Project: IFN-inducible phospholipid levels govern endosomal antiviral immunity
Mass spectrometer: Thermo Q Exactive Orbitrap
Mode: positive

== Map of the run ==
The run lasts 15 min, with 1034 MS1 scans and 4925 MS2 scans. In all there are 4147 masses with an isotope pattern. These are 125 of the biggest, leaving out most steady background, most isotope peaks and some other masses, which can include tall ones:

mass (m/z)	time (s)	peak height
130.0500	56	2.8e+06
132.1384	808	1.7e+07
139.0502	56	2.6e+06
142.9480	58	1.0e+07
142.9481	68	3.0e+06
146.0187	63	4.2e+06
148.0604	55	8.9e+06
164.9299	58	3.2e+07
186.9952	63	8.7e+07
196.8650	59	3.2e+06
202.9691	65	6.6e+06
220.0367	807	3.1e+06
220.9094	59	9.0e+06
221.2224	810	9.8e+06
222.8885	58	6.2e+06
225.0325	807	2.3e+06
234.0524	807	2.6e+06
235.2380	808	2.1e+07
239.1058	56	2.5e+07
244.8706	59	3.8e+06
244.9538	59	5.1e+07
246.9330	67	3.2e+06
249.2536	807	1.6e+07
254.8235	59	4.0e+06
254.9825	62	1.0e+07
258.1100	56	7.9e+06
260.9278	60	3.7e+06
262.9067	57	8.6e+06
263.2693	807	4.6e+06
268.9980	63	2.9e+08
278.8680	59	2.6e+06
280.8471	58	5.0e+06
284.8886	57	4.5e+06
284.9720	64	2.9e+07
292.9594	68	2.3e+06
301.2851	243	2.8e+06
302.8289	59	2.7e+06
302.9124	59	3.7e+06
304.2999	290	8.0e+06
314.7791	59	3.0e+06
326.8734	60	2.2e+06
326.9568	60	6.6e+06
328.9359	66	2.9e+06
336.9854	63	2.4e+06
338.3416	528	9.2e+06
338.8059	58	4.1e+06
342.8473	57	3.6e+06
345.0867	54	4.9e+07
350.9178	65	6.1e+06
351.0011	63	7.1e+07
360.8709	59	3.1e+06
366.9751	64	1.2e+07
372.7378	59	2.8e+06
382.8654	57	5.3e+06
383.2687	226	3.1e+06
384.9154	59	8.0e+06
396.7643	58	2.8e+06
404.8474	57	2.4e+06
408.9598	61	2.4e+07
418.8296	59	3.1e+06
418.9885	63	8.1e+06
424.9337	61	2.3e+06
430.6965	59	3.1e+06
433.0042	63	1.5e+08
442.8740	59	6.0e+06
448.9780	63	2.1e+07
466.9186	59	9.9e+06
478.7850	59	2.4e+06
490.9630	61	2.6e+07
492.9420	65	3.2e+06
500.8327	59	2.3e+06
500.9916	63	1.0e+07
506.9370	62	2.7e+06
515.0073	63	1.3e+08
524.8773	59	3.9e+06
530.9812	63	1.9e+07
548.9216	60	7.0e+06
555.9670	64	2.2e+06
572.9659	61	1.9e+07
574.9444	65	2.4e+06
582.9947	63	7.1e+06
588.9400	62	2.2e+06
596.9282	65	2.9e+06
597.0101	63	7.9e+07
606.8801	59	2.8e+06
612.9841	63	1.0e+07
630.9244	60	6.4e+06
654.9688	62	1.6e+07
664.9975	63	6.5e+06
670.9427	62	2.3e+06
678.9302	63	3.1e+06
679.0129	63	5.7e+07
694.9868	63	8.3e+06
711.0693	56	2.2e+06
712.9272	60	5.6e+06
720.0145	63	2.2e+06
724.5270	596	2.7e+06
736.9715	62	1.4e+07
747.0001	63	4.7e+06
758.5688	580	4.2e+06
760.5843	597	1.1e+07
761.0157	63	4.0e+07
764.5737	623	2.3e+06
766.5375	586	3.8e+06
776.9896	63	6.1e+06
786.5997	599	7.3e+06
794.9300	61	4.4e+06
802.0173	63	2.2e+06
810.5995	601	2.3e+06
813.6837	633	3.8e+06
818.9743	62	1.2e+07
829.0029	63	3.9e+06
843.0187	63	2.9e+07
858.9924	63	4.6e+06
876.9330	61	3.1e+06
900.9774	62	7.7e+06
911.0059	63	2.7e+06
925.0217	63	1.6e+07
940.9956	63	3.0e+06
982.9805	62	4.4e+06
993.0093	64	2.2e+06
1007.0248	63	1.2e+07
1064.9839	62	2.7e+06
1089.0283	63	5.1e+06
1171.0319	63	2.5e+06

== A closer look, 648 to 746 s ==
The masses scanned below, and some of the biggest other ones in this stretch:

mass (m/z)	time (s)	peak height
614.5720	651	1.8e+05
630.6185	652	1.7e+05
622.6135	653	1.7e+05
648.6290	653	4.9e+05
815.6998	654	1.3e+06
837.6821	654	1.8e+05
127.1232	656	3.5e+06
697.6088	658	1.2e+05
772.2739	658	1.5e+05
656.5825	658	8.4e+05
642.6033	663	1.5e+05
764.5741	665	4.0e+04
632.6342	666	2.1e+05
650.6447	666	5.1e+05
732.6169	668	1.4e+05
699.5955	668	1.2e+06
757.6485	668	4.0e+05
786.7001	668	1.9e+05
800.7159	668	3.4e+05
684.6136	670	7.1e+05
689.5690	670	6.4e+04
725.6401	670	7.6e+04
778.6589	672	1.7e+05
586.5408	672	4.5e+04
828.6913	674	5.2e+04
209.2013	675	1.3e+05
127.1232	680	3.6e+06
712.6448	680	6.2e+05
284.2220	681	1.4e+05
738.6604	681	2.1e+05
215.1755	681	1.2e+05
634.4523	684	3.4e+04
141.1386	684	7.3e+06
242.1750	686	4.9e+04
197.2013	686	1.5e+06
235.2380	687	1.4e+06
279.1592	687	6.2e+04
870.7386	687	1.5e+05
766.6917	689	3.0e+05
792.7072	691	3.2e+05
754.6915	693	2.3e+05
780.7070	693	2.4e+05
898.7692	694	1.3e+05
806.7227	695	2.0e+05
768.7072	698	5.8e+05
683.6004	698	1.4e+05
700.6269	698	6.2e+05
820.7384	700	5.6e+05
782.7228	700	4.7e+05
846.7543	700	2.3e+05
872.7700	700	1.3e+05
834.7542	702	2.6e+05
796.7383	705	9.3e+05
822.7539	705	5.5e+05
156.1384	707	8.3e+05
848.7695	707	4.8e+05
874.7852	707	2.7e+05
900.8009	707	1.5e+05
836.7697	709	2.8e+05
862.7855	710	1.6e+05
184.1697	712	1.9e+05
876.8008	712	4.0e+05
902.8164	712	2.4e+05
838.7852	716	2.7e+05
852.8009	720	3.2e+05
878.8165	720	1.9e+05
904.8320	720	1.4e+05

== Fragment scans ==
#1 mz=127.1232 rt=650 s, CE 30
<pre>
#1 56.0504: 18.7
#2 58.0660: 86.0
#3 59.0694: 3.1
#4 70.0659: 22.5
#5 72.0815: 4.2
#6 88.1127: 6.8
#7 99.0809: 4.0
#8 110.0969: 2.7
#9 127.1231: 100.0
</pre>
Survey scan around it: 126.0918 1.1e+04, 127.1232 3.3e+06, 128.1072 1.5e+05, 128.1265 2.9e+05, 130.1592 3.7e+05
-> C7H15N2+; most likely C7H14N2 as [M+H]+. No structure assigned. Confidence 0.71.
Fragment ions: 56.0504: C3H6N+; 58.0660: C3H8N+; 70.0659: C4H8N+; 72.0815: C4H10N+; 88.1127: C5H14N+; 127.1231: precursor

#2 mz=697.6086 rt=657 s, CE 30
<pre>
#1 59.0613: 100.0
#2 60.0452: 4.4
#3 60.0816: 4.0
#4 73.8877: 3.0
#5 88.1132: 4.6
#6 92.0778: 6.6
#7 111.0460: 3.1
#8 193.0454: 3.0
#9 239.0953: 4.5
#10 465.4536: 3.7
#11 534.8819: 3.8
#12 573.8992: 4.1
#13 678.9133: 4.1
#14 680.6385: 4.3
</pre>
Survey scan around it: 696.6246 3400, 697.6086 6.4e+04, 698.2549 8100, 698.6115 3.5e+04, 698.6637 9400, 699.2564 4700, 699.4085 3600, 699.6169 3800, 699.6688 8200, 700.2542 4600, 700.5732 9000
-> Composition C41H81N2O6+; not identified further. This ion alone may not settle the call. Confidence 0.94.
Fragment ions: 59.0613: C2H7N2+; 60.0452: C2H6NO+; 60.0816: C3H10N+; 88.1132: C5H14N+

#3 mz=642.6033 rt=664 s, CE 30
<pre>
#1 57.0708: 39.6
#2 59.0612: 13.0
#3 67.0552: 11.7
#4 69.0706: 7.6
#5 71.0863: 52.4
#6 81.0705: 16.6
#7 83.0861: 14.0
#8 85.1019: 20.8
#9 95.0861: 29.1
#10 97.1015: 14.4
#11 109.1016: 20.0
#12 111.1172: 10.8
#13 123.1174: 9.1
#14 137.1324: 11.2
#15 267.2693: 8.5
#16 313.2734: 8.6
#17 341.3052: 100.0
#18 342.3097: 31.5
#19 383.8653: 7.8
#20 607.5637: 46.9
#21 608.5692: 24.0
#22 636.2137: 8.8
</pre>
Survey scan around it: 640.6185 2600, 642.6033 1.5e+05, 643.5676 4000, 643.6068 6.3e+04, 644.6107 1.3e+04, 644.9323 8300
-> Composition C39H80NO5+; not identified further. Confidence 1.00. Likely class: Glycerolipids.
Fragment ions: 57.0708: C4H9+; 67.0552: C5H7+; 69.0706: C5H9+; 71.0863: C5H11+; 81.0705: C6H9+; 83.0861: C6H11+; 85.1019: C6H13+; 95.0861: C7H11+; 97.1015: C7H13+; 109.1016: C8H13+; 111.1172: C8H15+; 123.1174: C9H15+; 137.1324: C10H17+; 267.2693: C18H35O+

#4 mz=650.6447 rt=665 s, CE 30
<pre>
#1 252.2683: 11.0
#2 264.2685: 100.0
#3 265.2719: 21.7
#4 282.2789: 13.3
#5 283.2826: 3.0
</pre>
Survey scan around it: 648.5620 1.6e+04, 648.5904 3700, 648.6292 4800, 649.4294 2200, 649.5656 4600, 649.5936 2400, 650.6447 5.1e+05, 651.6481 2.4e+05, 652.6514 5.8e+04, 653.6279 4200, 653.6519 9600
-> ceramide; Cer 18:1;O2/24:0; C42H83NO3; [M+H]+.

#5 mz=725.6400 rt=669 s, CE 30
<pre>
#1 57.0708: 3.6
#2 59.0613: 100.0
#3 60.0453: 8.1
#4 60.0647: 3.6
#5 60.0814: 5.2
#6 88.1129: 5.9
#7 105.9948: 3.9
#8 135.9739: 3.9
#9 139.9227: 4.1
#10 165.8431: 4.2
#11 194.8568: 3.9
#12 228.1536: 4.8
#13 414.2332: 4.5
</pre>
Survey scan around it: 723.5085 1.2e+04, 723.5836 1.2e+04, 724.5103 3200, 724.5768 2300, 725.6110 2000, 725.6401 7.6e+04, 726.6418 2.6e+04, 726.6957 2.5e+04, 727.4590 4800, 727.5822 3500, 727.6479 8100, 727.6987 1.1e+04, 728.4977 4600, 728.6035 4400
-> Composition C43H85N2O6+; not identified further. This ion alone may not settle the call. Confidence 0.94.
Fragment ions: 59.0613: C2H7N2+; 60.0453: C2H6NO+; 60.0814: C3H10N+; 88.1129: C5H14N+

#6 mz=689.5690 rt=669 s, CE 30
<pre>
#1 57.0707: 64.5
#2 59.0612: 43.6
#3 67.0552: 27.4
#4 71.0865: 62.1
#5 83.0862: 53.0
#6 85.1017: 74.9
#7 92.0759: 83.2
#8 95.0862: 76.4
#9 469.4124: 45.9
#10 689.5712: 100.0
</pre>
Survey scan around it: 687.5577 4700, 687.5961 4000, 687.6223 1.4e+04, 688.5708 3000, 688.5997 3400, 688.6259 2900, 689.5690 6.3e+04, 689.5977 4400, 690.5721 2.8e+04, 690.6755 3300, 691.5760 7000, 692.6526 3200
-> Composition C41H78NaO6+; not identified further. Confidence 0.98. Likely class: Glycerolipids. This ion alone may not settle the call.
Fragment ions: 57.0707: C4H9+; 67.0552: C5H7+; 71.0865: C5H11+; 83.0862: C6H11+; 85.1017: C6H13+; 95.0862: C7H11+; 689.5712: precursor

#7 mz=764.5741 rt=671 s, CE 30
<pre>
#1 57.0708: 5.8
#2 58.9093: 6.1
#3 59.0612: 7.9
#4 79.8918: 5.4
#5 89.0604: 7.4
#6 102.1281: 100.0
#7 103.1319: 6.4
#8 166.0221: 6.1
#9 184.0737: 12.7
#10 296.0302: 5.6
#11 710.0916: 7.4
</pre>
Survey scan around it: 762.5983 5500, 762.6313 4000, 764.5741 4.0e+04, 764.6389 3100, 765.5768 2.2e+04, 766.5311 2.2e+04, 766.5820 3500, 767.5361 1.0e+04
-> Low-mass fragments fit 102.1281 C6H16N+, 89.0604 C4H9O2+.

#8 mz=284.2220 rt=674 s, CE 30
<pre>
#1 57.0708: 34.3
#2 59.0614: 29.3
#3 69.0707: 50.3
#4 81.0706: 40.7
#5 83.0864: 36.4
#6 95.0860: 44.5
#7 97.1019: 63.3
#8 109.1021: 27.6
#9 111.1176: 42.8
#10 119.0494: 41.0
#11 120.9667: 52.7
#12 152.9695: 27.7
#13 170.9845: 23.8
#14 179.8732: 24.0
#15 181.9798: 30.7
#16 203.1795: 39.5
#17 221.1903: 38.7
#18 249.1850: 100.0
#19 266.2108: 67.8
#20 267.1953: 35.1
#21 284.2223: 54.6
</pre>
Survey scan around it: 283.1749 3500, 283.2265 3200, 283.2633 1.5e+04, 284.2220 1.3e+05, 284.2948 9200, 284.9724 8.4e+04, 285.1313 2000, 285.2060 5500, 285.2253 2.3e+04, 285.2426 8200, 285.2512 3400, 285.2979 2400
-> Composition C16H30NO3+; not identified further. Confidence 0.94.
Fragment ions: 57.0708: C4H9+; 69.0707: C5H9+; 81.0706: C6H9+; 83.0864: C6H11+; 95.0860: C7H11+; 97.1019: C7H13+; 109.1021: C8H13+; 111.1176: C8H15+; 119.0494: C8H7O+; 203.1795: C15H23+; 221.1903: C15H25O+; 249.1850: C16H25O2+; 284.2223: precursor

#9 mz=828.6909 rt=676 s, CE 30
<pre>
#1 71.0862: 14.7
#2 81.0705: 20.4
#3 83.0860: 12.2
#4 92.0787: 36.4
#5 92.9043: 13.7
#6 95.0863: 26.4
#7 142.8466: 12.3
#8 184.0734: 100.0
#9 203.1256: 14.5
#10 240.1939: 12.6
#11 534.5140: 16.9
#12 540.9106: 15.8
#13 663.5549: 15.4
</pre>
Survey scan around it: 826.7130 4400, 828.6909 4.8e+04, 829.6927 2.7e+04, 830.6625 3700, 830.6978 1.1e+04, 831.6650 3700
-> Low-mass fragments fit 95.0863 C7H11+, 83.0860 C6H11+, 81.0705 C6H9+, 71.0862 C5H11+.

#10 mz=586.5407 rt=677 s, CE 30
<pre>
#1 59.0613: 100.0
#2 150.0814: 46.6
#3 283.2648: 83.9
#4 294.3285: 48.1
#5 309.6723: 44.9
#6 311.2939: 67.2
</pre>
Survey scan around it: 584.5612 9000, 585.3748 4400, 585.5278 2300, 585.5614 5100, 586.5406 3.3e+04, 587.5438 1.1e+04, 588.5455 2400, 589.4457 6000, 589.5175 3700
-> C35H72NO5+; most likely C35H68O5 as [M+NH4]+. No structure assigned.

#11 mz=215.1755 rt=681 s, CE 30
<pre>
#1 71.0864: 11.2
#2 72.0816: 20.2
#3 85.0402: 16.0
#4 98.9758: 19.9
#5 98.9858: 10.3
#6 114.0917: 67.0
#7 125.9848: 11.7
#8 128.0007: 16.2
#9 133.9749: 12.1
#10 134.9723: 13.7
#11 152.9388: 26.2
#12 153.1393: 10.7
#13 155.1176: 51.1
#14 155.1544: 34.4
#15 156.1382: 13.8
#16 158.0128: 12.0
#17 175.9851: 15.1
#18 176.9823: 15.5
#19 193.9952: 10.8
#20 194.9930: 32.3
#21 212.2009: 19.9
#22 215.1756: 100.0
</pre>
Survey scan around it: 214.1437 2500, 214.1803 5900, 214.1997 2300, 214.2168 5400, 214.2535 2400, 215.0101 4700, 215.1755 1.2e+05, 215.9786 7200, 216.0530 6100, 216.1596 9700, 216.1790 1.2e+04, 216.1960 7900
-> Ion formula probably C11H23N2O2+. The call may need more than this one scan.

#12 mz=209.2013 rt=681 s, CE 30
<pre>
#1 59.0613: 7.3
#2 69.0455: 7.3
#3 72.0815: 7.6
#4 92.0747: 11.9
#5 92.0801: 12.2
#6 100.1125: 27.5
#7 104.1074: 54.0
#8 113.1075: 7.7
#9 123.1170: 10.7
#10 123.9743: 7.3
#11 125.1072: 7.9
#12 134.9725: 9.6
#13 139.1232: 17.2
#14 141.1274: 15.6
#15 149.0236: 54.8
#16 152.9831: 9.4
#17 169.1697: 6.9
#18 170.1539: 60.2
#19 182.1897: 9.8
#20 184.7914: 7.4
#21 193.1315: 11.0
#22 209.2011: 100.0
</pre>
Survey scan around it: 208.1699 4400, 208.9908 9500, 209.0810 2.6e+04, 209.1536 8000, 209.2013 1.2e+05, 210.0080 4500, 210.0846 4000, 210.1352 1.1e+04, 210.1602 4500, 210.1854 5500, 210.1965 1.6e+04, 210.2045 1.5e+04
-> Ion formula probably C13H25N2+. The call may need more than this one scan. Much of the strong signal is not assigned to this ion.

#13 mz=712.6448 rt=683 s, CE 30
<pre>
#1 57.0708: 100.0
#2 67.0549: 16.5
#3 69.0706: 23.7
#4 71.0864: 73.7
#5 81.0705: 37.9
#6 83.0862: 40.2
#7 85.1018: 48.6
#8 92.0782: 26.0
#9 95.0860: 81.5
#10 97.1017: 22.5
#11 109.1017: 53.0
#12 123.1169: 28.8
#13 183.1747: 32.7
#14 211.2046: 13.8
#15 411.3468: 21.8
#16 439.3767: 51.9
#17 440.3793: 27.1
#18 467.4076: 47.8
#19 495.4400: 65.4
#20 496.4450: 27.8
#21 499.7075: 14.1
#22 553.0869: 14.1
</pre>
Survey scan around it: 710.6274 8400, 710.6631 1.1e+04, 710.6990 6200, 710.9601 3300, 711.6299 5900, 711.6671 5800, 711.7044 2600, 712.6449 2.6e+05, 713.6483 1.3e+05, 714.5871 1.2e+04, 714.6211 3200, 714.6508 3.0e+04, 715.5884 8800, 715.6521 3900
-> triacylglycerol; TG 40:0; C43H82O6; [M+NH4]+.
Fragment ions: 57.0708: C4H9+; 67.0549: C5H7+; 69.0706: C5H9+; 71.0864: C5H11+; 81.0705: C6H9+; 83.0862: C6H11+; 85.1018: C6H13+; 95.0860: C7H11+; 97.1017: C7H13+; 109.1017: C8H13+; 123.1169: C9H15+; 183.1747: C12H23O+

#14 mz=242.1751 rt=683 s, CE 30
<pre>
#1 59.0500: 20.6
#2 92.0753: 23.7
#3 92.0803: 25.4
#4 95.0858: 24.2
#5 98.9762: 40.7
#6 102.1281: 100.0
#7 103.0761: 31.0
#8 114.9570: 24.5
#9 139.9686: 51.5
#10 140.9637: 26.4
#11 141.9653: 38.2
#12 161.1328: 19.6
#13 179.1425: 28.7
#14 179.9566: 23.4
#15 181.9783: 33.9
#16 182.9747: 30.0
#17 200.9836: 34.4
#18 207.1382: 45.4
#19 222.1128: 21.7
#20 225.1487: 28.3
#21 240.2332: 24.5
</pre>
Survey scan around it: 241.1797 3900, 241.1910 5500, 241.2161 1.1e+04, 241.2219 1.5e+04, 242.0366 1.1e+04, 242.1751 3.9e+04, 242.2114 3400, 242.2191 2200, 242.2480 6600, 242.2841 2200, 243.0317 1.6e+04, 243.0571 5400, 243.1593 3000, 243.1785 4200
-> Composition C13H24NO3+; not identified further. Much of the strong signal is not assigned to this ion.

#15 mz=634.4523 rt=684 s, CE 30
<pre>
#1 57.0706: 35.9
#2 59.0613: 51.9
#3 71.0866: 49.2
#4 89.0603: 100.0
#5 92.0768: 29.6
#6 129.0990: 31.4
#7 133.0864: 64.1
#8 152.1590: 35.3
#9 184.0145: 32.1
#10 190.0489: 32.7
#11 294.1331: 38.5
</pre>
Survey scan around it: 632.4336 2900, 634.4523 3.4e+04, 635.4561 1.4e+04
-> Tentatively Nonoxynol-9, CCCCCCCCCc1ccc(OCCOCCOCCOCCOCCOCCOCCOCCOCCO)cc1 (C33H60O10, [M+NH4]+). Confidence 0.69. Likely class: Phenol ethers.
Fragment ions: 57.0706: C4H9+; 71.0866: C5H11+; 89.0603: C4H9O2+; 133.0864: C6H13O3+
Possible structures for C33H60O10 [M+NH4]+ (probability): Nonoxynol-9, CCCCCCCCCc1ccc(OCCOCCOCCOCCOCCOCCOCCOCCOCCO)cc1, p=0.69; not listed, p=0.31

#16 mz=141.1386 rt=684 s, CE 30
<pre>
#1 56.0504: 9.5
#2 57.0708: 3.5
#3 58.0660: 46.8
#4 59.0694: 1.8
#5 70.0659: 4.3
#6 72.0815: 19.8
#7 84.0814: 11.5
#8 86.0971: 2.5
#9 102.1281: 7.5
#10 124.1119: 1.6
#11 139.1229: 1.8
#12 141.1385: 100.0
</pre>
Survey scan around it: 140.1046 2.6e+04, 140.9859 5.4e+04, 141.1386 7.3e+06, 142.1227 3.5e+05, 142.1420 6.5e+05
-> C8H17N2+; most likely C8H16N2 as [M+H]+. No structure assigned. Confidence 0.72.
Fragment ions: 56.0504: C3H6N+; 57.0708: C4H9+; 58.0660: C3H8N+; 70.0659: C4H8N+; 72.0815: C4H10N+; 84.0814: C5H10N+; 86.0971: C5H12N+; 102.1281: C6H16N+; 141.1385: precursor

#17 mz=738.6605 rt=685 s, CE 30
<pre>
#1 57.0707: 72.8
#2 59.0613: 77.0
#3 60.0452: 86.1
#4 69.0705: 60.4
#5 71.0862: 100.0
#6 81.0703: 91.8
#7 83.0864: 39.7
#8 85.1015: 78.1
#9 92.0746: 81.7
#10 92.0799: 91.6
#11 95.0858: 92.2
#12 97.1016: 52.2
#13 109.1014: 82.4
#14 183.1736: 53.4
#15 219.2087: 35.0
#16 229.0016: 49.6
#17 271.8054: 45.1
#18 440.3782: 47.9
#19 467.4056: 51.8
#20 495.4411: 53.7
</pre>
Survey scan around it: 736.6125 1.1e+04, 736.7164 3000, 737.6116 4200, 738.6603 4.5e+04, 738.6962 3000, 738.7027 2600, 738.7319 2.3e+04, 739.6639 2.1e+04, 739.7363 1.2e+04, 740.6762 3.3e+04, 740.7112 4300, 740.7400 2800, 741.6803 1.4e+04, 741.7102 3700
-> Ion formula probably C45H88NO6+. Confidence 0.65.
Fragment ions: 57.0707: C4H9+; 69.0705: C5H9+; 71.0862: C5H11+; 81.0703: C6H9+; 83.0864: C6H11+; 85.1015: C6H13+; 95.0858: C7H11+; 97.1016: C7H13+; 109.1014: C8H13+

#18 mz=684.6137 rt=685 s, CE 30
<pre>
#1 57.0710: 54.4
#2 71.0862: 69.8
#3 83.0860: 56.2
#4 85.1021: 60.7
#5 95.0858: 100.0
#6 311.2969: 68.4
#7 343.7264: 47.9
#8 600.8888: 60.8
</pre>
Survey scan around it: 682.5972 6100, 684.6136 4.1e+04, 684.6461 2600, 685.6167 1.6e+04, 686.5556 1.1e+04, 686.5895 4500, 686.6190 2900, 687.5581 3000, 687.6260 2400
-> Ion formula probably C41H82NO6+.
Fragment ions: 57.0710: C4H9+; 71.0862: C5H11+; 83.0860: C6H11+; 85.1021: C6H13+; 95.0858: C7H11+

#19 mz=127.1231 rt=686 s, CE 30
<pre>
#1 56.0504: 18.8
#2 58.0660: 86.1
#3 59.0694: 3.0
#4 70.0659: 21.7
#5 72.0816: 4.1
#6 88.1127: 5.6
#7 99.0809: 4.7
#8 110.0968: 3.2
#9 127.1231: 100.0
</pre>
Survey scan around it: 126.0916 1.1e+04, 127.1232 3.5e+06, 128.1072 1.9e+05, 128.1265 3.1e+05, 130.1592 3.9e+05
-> C7H15N2+; most likely C7H14N2 as [M+H]+. No structure assigned. Confidence 0.71.
Fragment ions: 56.0504: C3H6N+; 58.0660: C3H8N+; 70.0659: C4H8N+; 72.0816: C4H10N+; 88.1127: C5H14N+; 127.1231: precursor

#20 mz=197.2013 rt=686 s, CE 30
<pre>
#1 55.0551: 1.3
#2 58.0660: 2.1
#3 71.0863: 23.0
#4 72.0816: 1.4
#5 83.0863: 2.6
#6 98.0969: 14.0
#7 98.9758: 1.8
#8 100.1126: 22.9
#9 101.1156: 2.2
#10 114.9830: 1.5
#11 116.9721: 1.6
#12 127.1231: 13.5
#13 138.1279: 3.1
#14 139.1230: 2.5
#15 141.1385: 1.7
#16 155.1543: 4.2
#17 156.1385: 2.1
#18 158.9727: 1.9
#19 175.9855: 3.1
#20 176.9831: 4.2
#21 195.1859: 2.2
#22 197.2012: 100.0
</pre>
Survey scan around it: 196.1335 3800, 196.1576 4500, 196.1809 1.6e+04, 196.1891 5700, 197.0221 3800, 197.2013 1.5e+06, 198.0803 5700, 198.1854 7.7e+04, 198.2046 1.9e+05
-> C12H25N2+; most likely C12H24N2 as [M+H]+. No structure assigned. Confidence 0.80.
Fragment ions: 55.0551: C4H7+; 58.0660: C3H8N+; 71.0863: C5H11+; 72.0816: C4H10N+; 83.0863: C6H11+; 98.0969: C6H12N+; 100.1126: C6H14N+; 127.1231: C7H15N2+; 138.1279: C9H16N+; 139.1230: C8H15N2+; 141.1385: C8H17N2+; 155.1543: C9H19N2+; 197.2012: precursor

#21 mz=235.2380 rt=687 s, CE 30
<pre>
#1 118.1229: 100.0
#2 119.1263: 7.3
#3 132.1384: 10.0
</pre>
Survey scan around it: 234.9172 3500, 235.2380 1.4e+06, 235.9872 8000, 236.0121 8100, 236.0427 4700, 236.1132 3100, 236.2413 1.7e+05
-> Possibly a dimer of the ion at 118.1229. Low-mass fragments fit 132.1384 C7H18NO+, 118.1229 C6H16NO+.

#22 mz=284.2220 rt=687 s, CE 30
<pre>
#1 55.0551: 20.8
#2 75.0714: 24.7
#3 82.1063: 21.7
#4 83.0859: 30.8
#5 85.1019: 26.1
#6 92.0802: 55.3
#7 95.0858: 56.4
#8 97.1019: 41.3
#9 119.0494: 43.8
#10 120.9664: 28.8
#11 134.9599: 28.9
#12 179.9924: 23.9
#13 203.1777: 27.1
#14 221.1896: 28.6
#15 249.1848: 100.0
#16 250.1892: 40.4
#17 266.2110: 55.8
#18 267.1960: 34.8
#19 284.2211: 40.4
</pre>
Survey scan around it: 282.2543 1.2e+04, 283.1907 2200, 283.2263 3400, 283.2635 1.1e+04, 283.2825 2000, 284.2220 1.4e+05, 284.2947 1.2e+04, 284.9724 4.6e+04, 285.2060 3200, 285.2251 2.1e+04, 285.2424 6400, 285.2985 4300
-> Composition C16H30NO3+; not identified further.

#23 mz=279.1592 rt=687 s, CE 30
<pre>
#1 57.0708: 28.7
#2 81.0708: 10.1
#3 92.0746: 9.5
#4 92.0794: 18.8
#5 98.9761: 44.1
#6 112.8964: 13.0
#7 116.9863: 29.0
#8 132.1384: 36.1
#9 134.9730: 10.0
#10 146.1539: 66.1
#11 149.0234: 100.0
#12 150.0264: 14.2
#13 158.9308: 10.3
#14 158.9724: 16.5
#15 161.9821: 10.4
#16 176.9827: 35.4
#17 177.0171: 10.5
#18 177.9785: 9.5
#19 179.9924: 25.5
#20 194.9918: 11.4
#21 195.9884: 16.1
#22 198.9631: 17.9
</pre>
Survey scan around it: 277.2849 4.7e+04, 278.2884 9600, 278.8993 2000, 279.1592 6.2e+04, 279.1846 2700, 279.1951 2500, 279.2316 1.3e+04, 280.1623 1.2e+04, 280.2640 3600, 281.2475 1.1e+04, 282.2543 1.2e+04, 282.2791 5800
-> Tentatively Dibutyl phthalate, CCCCOC(=O)c1ccccc1C(=O)OCCCC or a related isomer (C16H22O4, [M+H]+). Much of the strong signal is not assigned to this ion.

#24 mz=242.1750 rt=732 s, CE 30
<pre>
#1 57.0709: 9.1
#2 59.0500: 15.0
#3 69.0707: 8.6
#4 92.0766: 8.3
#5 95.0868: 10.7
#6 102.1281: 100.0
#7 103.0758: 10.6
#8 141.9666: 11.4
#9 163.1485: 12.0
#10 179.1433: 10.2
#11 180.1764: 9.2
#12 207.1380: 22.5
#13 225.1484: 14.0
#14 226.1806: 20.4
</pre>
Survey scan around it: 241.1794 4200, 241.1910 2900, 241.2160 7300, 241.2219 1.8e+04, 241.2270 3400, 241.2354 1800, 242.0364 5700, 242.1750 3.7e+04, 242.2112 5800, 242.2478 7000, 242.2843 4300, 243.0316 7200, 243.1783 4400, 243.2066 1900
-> Composition C13H24NO3+; not identified further. Confidence 0.90.
Fragment ions: 57.0709: C4H9+; 59.0500: C3H7O+; 69.0707: C5H9+; 95.0868: C7H11+; 103.0758: C5H11O2+; 163.1485: C12H19+; 179.1433: C12H19O+; 207.1380: C13H19O2+

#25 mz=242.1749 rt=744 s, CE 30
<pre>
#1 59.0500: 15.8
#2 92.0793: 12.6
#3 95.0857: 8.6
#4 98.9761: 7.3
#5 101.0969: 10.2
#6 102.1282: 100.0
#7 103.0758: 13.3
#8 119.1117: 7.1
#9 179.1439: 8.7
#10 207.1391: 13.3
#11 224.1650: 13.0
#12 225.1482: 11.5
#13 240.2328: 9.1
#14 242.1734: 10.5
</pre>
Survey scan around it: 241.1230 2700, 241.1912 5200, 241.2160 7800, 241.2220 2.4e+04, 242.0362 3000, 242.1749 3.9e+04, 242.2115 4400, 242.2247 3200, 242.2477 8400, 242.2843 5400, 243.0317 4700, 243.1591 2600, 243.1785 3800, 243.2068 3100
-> Ion formula probably C13H24NO3+. Confidence 0.66.
Fragment ions: 59.0500: C3H7O+; 95.0857: C7H11+; 101.0969: C6H13O+; 103.0758: C5H11O2+; 179.1439: C12H19O+; 207.1391: C13H19O2+; 224.1650: C13H22NO2+; 242.1734: precursor

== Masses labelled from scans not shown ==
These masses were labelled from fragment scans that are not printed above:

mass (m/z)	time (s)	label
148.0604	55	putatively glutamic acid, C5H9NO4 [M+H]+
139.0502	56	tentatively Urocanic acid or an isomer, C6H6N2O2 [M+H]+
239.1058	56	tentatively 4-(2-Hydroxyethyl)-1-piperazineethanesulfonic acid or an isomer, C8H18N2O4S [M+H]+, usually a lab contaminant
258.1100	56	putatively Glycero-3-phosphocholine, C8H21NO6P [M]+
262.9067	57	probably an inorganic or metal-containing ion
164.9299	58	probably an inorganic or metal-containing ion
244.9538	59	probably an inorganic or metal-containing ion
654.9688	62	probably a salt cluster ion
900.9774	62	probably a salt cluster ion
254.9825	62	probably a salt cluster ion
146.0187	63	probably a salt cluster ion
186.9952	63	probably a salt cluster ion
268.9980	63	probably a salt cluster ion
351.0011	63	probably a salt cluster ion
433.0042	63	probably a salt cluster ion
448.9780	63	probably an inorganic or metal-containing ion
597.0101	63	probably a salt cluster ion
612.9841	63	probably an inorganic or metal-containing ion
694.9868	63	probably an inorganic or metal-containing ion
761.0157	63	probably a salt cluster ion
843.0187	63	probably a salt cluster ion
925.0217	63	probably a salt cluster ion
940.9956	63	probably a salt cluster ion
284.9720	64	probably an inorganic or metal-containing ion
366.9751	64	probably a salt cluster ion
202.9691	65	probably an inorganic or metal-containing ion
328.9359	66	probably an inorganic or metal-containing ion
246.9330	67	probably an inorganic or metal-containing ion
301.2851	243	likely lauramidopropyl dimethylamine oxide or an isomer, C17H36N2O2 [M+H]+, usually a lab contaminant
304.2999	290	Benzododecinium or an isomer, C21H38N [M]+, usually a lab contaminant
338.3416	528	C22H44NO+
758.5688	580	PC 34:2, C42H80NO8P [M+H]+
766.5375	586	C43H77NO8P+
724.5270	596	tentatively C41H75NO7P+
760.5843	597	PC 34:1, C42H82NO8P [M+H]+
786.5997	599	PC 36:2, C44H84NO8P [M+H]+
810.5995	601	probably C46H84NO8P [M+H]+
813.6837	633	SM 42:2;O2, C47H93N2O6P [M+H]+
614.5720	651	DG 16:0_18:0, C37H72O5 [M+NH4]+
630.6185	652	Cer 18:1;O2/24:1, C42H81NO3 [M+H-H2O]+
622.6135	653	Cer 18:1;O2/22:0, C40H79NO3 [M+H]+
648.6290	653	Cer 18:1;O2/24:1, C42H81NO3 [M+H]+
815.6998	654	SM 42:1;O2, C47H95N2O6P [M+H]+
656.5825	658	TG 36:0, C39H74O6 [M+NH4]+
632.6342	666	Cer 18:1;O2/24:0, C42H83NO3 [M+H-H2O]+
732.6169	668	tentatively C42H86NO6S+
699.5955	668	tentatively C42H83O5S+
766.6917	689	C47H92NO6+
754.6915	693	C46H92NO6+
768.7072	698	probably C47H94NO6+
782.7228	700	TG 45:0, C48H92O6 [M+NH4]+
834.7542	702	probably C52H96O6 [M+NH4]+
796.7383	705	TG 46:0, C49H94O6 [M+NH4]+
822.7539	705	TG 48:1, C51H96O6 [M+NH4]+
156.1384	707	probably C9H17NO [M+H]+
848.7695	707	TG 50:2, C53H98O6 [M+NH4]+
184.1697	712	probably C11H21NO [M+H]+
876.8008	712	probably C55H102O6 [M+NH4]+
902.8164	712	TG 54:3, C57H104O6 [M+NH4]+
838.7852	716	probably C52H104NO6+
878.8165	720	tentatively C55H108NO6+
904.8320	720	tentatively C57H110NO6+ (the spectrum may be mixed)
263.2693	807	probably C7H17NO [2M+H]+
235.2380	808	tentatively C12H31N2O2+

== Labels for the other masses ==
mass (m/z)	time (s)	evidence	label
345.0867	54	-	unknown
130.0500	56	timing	probably [M+H-H2O]+ of the molecule that gives 148.0604 (putatively glutamic acid)
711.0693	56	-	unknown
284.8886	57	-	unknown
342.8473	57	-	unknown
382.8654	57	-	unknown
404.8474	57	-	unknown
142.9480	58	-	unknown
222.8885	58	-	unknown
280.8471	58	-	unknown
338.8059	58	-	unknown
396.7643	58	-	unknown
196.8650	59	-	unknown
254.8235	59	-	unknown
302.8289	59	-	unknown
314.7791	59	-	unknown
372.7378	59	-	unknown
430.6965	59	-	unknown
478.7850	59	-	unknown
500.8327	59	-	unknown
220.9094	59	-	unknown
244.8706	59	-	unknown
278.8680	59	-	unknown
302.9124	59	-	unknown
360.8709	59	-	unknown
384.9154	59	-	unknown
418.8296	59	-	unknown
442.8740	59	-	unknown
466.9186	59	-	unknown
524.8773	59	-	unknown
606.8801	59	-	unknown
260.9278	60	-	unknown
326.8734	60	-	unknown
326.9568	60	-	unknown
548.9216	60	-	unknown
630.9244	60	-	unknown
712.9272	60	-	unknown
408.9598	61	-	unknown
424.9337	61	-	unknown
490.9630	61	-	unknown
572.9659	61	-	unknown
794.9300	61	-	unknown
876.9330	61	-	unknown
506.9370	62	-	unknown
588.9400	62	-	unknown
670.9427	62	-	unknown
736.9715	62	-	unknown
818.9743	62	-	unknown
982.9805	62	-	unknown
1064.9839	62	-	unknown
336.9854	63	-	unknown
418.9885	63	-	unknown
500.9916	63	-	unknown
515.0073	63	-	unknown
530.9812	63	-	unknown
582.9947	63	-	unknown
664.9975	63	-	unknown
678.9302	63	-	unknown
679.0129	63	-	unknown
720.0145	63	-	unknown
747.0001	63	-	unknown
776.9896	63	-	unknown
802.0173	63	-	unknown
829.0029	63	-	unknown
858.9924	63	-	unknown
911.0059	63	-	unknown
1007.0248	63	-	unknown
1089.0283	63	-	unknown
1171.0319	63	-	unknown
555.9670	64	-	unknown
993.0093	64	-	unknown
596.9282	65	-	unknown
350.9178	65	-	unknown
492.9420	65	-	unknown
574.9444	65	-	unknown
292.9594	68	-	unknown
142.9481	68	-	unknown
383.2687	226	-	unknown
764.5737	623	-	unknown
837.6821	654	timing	probably [M+Na]+ of the molecule that gives 815.6998 (SM 42:1;O2)
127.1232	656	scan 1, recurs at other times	probably C7H14N2 [M+H]+ (perhaps background, or a peak's tail)
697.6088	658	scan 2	probably C41H81N2O6+
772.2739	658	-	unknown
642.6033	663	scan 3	C39H80NO5+
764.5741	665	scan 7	unknown
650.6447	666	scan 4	Cer 18:1;O2/24:0, C42H83NO3 [M+H]+
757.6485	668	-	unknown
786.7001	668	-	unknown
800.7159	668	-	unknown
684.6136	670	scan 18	tentatively C41H82NO6+
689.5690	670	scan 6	probably C41H78NaO6+
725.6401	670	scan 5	probably C43H85N2O6+
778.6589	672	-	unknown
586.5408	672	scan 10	probably C35H68O5 [M+NH4]+
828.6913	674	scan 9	unknown
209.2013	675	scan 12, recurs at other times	tentatively C13H25N2+ (the spectrum may be mixed) (perhaps background, or a peak's tail)
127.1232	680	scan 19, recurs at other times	probably C7H14N2 [M+H]+ (perhaps background, or a peak's tail)
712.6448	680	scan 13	TG 40:0, C43H82O6 [M+NH4]+
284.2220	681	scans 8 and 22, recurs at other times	C16H30NO3+ (perhaps background, or a peak's tail)
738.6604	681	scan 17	tentatively C45H88NO6+
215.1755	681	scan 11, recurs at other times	tentatively C11H23N2O2+ (perhaps background, or a peak's tail)
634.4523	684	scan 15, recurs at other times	tentatively Nonoxynol-9, C33H60O10 [M+NH4]+, usually a lab contaminant (perhaps background, or a peak's tail)
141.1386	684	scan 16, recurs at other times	probably C8H16N2 [M+H]+ (perhaps background, or a peak's tail)
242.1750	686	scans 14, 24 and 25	probably C13H24NO3+ (the spectrum may be mixed)
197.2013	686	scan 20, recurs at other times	probably C12H24N2 [M+H]+ (perhaps background, or a peak's tail)
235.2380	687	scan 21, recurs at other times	unknown (perhaps background, or a peak's tail)
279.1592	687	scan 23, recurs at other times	tentatively Dibutyl phthalate or an isomer, C16H22O4 [M+H]+ (the spectrum may be mixed), usually a lab contaminant (perhaps background, or a peak's tail)
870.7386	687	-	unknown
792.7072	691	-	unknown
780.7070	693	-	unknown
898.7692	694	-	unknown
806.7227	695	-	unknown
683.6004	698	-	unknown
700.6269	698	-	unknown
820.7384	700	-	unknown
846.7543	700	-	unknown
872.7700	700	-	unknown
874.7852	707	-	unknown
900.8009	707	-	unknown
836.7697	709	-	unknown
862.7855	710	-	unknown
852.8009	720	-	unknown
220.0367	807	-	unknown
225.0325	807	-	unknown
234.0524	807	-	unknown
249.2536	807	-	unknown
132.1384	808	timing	probably [M+H]+ of the molecule that gives 263.2693 (C7H17NO)
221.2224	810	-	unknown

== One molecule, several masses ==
- At 55 s, 2 masses probably come from one molecule, putatively glutamic acid (C5H9NO4): 148.0604 [M+H]+ and 130.0500 [M+H-H2O]+.
- At 654 s, 2 masses probably come from one molecule, SM 42:1;O2 (C47H95N2O6P): 815.6998 [M+H]+ and 837.6821 [M+Na]+.
- At 807 s, 2 masses probably come from one molecule, C7H17NO: 263.2693 [2M+H]+ and 132.1384 [M+H]+.